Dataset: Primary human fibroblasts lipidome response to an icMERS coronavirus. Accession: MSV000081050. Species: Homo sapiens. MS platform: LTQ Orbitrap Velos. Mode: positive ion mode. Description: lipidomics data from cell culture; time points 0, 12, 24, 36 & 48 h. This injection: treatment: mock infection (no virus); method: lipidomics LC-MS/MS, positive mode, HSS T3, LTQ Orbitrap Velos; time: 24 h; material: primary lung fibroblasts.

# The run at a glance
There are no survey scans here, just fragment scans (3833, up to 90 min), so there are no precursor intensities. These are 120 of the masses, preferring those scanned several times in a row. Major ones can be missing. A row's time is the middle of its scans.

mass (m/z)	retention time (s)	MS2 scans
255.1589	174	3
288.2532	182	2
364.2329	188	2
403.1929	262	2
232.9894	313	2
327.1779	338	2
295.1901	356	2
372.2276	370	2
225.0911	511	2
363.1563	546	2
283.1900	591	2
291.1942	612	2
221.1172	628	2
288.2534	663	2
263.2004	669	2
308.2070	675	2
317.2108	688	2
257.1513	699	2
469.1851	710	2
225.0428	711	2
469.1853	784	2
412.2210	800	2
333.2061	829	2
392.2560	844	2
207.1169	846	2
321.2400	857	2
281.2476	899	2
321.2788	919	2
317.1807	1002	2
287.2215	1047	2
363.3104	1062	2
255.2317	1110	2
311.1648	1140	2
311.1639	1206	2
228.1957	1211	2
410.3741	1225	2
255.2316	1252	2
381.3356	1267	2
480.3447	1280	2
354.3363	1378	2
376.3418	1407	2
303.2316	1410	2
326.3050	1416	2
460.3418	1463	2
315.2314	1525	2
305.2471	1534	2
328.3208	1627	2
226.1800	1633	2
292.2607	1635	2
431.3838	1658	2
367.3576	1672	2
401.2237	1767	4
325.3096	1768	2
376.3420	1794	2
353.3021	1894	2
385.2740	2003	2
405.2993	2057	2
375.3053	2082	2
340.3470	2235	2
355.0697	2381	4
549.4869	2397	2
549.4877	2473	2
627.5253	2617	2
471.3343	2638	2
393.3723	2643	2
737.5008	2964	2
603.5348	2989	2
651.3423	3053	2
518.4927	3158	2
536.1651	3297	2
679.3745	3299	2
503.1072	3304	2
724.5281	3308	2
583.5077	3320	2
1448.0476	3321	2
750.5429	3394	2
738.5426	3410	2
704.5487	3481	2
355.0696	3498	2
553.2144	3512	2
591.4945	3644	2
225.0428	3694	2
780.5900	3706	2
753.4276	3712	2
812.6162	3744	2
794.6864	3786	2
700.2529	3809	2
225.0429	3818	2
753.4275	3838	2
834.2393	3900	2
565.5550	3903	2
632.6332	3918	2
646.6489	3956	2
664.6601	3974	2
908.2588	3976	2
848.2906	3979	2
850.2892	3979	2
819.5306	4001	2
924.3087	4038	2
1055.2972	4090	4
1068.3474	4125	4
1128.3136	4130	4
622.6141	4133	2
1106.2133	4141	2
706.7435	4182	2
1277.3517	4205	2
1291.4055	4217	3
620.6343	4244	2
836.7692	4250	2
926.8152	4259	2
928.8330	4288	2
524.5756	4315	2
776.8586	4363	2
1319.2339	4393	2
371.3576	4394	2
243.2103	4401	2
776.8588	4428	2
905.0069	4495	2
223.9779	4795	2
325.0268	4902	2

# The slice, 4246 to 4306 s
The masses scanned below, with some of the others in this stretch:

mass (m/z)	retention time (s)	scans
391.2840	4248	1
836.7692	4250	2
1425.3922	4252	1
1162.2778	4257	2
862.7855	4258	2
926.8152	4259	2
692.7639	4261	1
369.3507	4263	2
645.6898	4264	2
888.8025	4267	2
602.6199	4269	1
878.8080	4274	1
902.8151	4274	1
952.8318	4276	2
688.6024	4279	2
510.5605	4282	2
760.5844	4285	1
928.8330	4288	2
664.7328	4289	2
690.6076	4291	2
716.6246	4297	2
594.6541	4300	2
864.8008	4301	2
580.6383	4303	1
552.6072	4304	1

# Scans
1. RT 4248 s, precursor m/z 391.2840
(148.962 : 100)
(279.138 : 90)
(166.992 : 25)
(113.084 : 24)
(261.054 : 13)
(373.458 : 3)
Ion formula probably C24H39O4+. A better scan would help confirm this. Some main peaks are unassigned, so the spectrum may be mixed.

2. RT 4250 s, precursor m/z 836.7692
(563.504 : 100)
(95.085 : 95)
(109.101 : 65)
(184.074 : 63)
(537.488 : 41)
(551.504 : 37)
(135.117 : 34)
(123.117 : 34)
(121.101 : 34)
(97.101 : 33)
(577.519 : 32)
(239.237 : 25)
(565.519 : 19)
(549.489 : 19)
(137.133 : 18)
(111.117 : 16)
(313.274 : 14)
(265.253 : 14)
[M+NH4]+ of TG 49:1, C52H98O6 (rule-based lipid annotation). Only the total of carbons and double bonds is known.
Peak assignments:
- 95.085 C7H11+
- 97.101 C7H13+
- 109.101 C8H13+
- 111.117 C8H15+
- 121.101 C9H13+
- 123.117 C9H15+
- 135.117 C10H15+
- 137.133 C10H17+
- 239.237 C16H31O+
- 265.253 C18H33O+
- 313.274 C19H37O3+
- 537.488 C34H65O4+
- 549.489 C35H65O4+
- 551.504 C35H67O4+
- 563.504 C36H67O4+
- 565.519 C36H69O4+
- 577.519 C37H69O4+

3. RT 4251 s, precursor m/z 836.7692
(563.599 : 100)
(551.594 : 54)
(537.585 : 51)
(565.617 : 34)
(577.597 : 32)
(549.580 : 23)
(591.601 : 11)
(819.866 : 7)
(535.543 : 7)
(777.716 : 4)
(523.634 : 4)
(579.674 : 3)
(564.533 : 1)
Ion formula C52H102NO6+; adduct and structure open. A better scan would help confirm this.
Peak assignments:
- 535.543 C36H71O2+

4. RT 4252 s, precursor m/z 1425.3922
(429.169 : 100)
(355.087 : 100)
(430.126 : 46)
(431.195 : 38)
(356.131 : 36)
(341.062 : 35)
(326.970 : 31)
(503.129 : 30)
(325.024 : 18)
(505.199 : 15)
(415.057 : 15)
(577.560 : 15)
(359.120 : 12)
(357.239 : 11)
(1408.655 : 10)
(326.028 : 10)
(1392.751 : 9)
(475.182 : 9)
Likely siloxane background ion. A better scan would help confirm this.

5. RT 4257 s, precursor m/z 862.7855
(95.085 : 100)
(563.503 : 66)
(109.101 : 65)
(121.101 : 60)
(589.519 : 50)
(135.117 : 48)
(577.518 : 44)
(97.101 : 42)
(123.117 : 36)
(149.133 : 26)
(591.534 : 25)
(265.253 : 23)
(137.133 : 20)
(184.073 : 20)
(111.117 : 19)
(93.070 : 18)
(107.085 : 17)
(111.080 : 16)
triacylglycerol; TG 51:2; C54H100O6; [M+NH4]+. Only the total of carbons and double bonds is known.
Peak assignments:
- 93.070 C7H9+
- 95.085 C7H11+
- 97.101 C7H13+
- 107.085 C8H11+
- 109.101 C8H13+
- 111.080 C7H11O+
- 111.117 C8H15+
- 121.101 C9H13+
- 123.117 C9H15+
- 135.117 C10H15+
- 137.133 C10H17+
- 149.133 C11H17+
- 265.253 C18H33O+
- 563.503 C36H67O4+
- 577.518 C37H69O4+
- 589.519 C38H69O4+
- 591.534 C38H71O4+

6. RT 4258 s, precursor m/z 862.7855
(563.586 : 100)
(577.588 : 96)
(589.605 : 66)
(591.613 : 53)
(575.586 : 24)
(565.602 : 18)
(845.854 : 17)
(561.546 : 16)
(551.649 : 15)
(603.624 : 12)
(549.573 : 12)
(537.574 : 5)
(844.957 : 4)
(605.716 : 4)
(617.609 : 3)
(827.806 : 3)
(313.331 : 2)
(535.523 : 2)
Ion formula probably C54H104NO6+.

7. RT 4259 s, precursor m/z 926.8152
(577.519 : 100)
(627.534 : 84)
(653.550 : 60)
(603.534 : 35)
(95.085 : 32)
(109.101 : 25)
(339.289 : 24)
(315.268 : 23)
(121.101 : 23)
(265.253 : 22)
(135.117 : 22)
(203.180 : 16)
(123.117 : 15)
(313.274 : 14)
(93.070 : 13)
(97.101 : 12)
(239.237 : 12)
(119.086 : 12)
triacylglycerol; TG 56:5; C59H104O6; [M+NH4]+.
Peak assignments:
- 93.070 C7H9+
- 95.085 C7H11+
- 97.101 C7H13+
- 109.101 C8H13+
- 119.086 C9H11+
- 121.101 C9H13+
- 123.117 C9H15+
- 135.117 C10H15+
- 203.180 C15H23+
- 239.237 C16H31O+
- 265.253 C18H33O+
- 313.274 C19H37O3+
- 315.268 C22H35O+
- 339.289 C21H39O3+
- 577.519 C37H69O4+
- 603.534 C39H71O4+
- 627.534 C41H71O4+
- 653.550 C43H73O4+

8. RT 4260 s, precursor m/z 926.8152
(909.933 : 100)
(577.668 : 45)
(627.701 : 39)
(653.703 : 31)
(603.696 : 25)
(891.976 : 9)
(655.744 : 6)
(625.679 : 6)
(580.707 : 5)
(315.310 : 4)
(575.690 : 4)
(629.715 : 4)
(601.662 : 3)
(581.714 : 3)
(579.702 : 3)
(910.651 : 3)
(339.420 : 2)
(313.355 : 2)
Ion formula probably C59H108NO6+.

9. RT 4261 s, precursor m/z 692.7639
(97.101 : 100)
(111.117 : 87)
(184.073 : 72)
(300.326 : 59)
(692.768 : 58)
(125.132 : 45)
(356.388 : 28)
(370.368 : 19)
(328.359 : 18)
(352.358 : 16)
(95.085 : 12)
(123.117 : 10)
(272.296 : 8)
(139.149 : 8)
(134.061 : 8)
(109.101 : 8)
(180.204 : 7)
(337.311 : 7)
Small ions: 125.132 C9H17+, 123.117 C9H15+, 111.117 C8H15+, 109.101 C8H13+, 97.101 C7H13+, 95.085 C7H11+.

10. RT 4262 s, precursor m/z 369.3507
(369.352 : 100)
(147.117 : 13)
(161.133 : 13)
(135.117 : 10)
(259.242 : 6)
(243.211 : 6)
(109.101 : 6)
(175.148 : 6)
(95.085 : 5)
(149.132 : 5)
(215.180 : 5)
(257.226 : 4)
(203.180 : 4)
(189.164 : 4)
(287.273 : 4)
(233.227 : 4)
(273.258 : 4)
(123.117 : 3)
Ion formula C27H45+; adduct and structure open. Class: Steroids and steroid derivatives.
Peak assignments:
- 95.085 C7H11+
- 109.101 C8H13+
- 123.117 C9H15+
- 135.117 C10H15+
- 147.117 C11H15+
- 149.132 C11H17+
- 161.133 C12H17+
- 175.148 C13H19+
- 189.164 C14H21+
- 203.180 C15H23+
- 215.180 C16H23+
- 233.227 C17H29+
- 243.211 C18H27+
- 257.226 C19H29+
- 259.242 C19H31+
- 273.258 C20H33+ (loss of C7H12)
- 287.273 C21H35+ (loss of C6H10)
- 369.352 C27H45+ (precursor)

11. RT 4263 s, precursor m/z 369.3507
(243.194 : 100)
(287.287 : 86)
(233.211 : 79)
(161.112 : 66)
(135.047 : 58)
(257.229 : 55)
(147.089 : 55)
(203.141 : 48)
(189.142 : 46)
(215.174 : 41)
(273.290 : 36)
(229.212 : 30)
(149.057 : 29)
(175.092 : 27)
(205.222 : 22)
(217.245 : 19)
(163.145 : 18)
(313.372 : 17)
Ion formula C27H45+; adduct and structure open. A better scan would help confirm this. Some main peaks are unassigned, so the spectrum may be mixed.

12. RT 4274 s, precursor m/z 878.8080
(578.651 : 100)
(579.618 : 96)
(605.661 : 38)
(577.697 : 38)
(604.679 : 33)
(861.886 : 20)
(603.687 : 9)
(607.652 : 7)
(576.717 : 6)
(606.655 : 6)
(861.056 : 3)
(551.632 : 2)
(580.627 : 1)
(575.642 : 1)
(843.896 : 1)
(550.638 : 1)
Ion formula probably C55H106NO6+. What was isolated is the M+2 isotope of that ion.

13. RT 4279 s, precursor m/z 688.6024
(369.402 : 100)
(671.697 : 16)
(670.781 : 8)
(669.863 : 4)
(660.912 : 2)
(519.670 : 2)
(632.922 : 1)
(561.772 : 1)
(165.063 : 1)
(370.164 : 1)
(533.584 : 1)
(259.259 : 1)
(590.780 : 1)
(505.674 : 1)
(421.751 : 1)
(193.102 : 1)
Ion formula probably C47H78NO2+. A better scan would help confirm this. Some main peaks are unassigned, so the spectrum may be mixed.

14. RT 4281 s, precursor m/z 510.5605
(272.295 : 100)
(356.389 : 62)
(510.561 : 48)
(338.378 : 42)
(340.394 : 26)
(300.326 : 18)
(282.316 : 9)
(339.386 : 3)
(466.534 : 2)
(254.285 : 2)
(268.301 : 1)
Likely formula C34H72NO ([M]+, ion C34H72NO+).
Possible structures for C34H72NO [M]+ (probability):
- CCCCCCCCCCCCCCCCC[N+](CCO)(CCCC)CCCCCCCCCCC (in silico) (0.14)
- something else (0.86)
Peak assignments:
- 272.295 C17H38NO+
- 282.316 C19H40N+
- 300.326 C19H42NO+
- 338.378 C23H48N+
- 340.394 C23H50N+
- 356.389 C23H50NO+
- 510.561 C34H72NO+ (precursor)

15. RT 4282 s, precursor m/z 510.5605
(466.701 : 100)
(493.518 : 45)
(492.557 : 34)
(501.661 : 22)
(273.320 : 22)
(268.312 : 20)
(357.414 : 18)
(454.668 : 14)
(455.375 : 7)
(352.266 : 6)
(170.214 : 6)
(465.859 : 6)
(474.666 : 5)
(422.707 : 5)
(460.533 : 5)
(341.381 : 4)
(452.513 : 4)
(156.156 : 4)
Ion formula C34H72NO+; adduct and structure open. A better scan would help confirm this.

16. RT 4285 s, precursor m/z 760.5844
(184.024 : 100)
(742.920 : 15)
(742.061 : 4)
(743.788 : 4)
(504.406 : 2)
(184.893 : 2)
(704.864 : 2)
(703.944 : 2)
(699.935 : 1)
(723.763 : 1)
Probably PC 34:1, C42H82NO8P, as [M+H]+.
Peak assignments:
- 184.024 C7H6NO5+

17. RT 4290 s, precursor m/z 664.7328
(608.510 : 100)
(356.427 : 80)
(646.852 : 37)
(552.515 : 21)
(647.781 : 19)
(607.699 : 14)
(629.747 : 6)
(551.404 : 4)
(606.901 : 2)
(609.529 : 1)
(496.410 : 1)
Likely inorganic or metal-containing ion.

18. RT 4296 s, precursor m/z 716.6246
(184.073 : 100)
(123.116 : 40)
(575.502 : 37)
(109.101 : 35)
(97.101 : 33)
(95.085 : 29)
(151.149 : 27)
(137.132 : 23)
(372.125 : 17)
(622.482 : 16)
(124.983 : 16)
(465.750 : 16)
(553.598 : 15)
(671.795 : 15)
Small ions: 137.132 C10H17+, 123.116 C9H15+, 109.101 C8H13+, 97.101 C7H13+, 95.085 C7H11+.

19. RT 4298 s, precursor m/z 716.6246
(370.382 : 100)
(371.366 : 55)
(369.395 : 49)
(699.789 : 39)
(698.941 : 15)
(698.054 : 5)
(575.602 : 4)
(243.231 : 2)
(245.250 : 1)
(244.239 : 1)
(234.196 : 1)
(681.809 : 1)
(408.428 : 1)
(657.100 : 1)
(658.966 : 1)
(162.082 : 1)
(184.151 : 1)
Ion formula probably C49H80NO2+. What was isolated is the M+2 isotope of that ion.

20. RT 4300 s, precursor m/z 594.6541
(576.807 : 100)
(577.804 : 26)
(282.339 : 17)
Ion formula probably C40H84NO+.

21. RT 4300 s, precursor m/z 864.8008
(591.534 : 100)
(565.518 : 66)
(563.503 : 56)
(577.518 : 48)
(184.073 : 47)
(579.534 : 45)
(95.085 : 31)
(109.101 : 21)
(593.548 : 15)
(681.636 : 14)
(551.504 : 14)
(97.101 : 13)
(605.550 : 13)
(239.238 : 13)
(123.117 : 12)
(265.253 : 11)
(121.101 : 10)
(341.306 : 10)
Lipid: TG 51:1 (C54H102O6, [M+NH4]+). Only the total of carbons and double bonds is known.
Peak assignments:
- 95.085 C7H11+
- 97.101 C7H13+
- 109.101 C8H13+
- 121.101 C9H13+
- 123.117 C9H15+
- 239.238 C16H31O+
- 265.253 C18H33O+
- 551.504 C35H67O4+
- 563.503 C36H67O4+
- 565.518 C36H69O4+
- 577.518 C37H69O4+
- 579.534 C37H71O4+
- 591.534 C38H71O4+
- 593.548 C38H73O4+
- 605.550 C39H73O4+
- 681.636 C43H85O5+

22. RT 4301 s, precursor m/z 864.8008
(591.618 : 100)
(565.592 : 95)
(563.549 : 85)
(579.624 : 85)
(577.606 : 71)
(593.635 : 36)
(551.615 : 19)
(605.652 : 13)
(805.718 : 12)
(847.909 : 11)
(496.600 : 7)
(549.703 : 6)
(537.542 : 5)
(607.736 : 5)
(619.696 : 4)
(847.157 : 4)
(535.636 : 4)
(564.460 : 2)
Ion formula probably C54H106NO6+.

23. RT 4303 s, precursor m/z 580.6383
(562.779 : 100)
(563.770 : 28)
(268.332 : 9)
Likely inorganic or metal-containing ion. A better scan would help confirm this.

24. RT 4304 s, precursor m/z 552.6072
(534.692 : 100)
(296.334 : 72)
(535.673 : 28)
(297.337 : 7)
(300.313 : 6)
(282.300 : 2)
Ion formula probably C37H78NO+. A better scan would help confirm this.

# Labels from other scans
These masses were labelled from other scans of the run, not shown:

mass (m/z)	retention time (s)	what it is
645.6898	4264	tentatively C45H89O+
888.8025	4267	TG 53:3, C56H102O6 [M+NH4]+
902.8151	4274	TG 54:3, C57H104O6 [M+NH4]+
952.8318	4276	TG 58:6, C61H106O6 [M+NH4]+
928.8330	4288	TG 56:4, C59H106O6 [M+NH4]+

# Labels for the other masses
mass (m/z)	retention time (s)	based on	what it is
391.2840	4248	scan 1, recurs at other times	tentatively C24H39O4+ (the spectrum may be mixed) (perhaps background, or a peak's tail)
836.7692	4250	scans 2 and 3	TG 49:1, C52H98O6 [M+NH4]+
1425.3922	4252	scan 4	probably a siloxane background ion
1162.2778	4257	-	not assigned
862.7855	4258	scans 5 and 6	TG 51:2, C54H100O6 [M+NH4]+
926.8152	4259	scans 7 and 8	TG 56:5, C59H104O6 [M+NH4]+
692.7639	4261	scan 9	not assigned
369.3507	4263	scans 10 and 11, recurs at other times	C27H45+ (perhaps background, or a peak's tail)
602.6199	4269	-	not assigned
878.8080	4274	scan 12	perhaps an isotope peak of C55H106NO6+
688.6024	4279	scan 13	tentatively C47H78NO2+ (the spectrum may be mixed)
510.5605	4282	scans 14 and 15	probably C34H72NO [M]+
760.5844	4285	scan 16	likely PC 34:1, C42H82NO8P [M+H]+
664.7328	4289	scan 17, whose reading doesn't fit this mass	not assigned
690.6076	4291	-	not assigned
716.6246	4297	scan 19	perhaps an isotope peak of C49H80NO2+
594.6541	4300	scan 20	tentatively C40H84NO+
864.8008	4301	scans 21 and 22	TG 51:1, C54H102O6 [M+NH4]+
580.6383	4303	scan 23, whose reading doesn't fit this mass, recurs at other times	not assigned (perhaps background, or a peak's tail)
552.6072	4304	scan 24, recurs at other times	tentatively C37H78NO+ (perhaps background, or a peak's tail)